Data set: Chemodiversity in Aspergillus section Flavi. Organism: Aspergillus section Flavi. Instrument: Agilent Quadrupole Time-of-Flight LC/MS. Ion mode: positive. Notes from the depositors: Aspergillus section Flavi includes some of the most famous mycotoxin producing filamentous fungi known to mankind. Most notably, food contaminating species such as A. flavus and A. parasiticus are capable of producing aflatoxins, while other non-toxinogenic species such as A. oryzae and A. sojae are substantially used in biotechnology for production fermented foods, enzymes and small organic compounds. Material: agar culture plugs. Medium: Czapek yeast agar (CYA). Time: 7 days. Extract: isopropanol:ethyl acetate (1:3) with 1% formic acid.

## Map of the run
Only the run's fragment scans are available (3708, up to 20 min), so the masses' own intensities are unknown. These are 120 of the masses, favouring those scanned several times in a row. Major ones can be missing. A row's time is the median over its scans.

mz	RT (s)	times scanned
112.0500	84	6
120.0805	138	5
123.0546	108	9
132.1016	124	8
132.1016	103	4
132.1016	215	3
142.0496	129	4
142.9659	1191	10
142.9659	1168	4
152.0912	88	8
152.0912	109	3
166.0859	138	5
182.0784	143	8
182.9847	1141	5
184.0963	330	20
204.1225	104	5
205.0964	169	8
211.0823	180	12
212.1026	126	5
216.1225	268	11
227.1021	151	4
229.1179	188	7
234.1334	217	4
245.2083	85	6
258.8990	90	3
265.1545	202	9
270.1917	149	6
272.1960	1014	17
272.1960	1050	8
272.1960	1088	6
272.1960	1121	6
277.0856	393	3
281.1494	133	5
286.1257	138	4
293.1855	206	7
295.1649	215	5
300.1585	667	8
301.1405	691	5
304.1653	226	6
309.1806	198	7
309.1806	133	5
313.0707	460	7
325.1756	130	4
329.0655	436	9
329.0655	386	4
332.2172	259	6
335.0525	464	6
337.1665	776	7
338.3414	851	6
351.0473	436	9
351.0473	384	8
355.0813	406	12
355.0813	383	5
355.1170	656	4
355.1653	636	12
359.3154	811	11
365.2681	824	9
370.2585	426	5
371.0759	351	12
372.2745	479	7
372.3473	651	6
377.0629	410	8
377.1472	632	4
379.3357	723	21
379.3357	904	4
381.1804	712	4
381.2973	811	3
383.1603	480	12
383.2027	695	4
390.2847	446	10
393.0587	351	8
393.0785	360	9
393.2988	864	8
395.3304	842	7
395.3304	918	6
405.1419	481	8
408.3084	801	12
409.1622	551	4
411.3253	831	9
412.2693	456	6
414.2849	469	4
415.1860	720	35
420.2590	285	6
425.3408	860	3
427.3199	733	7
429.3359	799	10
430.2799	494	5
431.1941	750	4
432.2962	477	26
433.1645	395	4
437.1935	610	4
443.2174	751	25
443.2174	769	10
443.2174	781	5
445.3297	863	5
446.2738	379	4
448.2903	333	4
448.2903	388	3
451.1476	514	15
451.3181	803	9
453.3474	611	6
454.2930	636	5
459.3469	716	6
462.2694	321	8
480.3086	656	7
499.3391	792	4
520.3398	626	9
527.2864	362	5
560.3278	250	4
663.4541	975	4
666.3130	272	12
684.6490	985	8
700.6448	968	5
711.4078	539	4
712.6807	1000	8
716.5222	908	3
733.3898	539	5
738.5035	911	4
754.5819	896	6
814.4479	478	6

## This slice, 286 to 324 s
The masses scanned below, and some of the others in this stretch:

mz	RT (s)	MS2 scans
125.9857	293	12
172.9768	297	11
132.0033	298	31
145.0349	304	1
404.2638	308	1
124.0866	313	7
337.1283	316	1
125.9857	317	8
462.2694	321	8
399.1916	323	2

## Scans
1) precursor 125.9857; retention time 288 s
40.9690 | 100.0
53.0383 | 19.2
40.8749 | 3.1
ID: Likely inorganic or metal-containing ion. A better scan would help confirm this.

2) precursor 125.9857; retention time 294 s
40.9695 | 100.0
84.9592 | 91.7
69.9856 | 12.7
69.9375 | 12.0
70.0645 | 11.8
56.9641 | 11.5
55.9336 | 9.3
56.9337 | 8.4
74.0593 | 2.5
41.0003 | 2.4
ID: Likely inorganic or metal-containing ion.

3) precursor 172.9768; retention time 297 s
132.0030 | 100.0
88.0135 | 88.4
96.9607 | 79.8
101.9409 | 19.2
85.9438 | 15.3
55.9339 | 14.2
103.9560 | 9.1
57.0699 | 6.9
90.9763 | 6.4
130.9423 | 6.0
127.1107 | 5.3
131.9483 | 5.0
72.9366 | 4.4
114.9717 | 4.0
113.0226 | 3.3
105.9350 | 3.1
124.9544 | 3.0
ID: Likely inorganic or metal-containing ion.

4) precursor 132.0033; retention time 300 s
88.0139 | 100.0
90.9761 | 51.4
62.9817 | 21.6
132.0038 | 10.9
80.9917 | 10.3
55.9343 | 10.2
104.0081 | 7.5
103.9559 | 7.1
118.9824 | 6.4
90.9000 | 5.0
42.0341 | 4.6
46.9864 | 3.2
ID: Likely inorganic or metal-containing ion. A better scan would help confirm this.

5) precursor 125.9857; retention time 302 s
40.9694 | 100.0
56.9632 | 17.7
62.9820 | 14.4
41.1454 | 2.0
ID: Likely inorganic or metal-containing ion. A better scan would help confirm this.

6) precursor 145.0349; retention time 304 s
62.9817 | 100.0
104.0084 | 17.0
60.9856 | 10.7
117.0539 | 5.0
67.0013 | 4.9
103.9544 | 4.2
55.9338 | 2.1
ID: Likely inorganic or metal-containing ion. A better scan would help confirm this.

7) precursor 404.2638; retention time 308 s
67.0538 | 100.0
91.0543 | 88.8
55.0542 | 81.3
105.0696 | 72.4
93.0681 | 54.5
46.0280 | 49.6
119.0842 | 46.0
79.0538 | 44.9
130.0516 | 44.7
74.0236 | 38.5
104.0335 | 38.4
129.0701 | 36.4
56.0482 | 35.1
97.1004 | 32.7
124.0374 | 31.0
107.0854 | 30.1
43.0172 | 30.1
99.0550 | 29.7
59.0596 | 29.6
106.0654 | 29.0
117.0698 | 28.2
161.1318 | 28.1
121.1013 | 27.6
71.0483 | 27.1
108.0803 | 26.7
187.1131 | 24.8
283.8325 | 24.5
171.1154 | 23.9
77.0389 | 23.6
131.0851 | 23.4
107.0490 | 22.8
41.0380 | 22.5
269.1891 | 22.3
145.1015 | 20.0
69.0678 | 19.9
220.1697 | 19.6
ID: Tentative composition C20H38NO7+.
Annotated peaks: 41.0380 C3H5+ | 43.0172 C2H3O+ | 55.0542 C4H7+ | 67.0538 C5H7+ | 71.0483 C4H7O+ | 77.0389 C6H5+ | 79.0538 C6H7+ | 91.0543 C7H7+ | 97.1004 C7H13+ | 105.0696 C8H9+ | 107.0490 C7H7O+ | 107.0854 C8H11+ | 117.0698 C9H9+ | 121.1013 C9H13+ | 129.0701 C10H9+ | 131.0851 C10H11+ | 145.1015 C11H13+ | 161.1318 C12H17+ | 171.1154 C13H15+ | 220.1697 C14H22NO+ | 269.1891 C19H25O+

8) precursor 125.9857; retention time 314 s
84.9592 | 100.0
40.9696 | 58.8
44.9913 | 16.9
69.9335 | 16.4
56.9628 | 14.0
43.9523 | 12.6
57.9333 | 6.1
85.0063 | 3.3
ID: Likely inorganic or metal-containing ion.

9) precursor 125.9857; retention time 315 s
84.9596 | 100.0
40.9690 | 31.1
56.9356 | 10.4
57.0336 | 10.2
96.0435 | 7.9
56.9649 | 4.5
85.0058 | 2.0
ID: Likely inorganic or metal-containing ion.

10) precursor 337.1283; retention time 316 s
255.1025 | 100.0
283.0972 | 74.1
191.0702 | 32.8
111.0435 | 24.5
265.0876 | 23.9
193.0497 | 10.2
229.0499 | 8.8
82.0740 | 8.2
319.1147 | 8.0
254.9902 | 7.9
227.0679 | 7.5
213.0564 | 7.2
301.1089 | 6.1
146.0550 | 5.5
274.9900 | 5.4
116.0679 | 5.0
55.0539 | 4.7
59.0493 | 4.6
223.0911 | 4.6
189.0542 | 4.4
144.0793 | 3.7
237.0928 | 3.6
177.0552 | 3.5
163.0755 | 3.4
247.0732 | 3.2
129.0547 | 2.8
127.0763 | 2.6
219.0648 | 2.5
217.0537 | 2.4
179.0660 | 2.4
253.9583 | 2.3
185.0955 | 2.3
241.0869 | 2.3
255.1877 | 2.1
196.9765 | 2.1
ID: Tentative composition C17H21O7+.
Annotated peaks: 55.0539 C4H7+ | 59.0493 C3H7O+ | 111.0435 C6H7O2+ | 189.0542 C11H9O3+ | 191.0702 C11H11O3+ | 193.0497 C10H9O4+ | 255.1025 C16H15O3+ | 283.0972 C17H15O4+ loss of 3 H2O

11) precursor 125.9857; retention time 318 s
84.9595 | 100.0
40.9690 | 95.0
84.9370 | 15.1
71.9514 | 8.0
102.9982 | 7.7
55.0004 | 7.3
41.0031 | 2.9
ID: Likely inorganic or metal-containing ion.

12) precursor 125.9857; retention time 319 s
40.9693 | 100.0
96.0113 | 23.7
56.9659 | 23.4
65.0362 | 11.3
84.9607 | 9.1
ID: Likely inorganic or metal-containing ion.

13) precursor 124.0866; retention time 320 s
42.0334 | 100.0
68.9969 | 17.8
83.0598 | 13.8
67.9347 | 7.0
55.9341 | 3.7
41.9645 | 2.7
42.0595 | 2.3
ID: Tentatively 3,3'-Iminobispropanenitrile, N#CCCNCCC#N (C6H9N3, [M+H]+). A better scan would help confirm this.
Structure candidates for C6H9N3 [M+H]+, most likely first: 3,3'-Iminobispropanenitrile, N#CCCNCCC#N, p=0.63 | 2,5-dimethylpyrimidin-4-amine, Cc1ncc(C)c(N)n1, p=0.14 | 3-aminohexanedinitrile, N#CCCC(N)CC#N, p=0.03 | not listed, p=0.20
Annotated peaks: 42.0334 C2H4N+ loss of C4H6N2 | 83.0598 C4H7N2+ loss of C2H3N

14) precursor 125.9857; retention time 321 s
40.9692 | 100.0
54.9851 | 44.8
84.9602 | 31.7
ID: Likely inorganic or metal-containing ion.

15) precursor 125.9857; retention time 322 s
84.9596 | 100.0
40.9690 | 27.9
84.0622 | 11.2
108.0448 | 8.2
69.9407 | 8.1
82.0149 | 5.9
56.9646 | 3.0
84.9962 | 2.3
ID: Likely inorganic or metal-containing ion.

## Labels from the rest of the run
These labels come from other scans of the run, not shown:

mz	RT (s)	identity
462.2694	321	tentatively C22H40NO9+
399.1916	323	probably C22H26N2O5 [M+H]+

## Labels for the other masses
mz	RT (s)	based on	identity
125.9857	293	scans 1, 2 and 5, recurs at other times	probably an inorganic or metal-containing ion (perhaps background, or a peak's tail)
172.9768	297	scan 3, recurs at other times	probably an inorganic or metal-containing ion (perhaps background, or a peak's tail)
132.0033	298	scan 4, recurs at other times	probably an inorganic or metal-containing ion (perhaps background, or a peak's tail)
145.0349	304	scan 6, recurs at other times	probably an inorganic or metal-containing ion (perhaps background, or a peak's tail)
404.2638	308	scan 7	tentatively C20H38NO7+
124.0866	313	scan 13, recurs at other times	tentatively 3,3'-Iminobispropanenitrile, C6H9N3 [M+H]+ (perhaps background, or a peak's tail)
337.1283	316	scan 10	tentatively C17H21O7+
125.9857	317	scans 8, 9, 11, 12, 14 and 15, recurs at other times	probably an inorganic or metal-containing ion (perhaps background, or a peak's tail)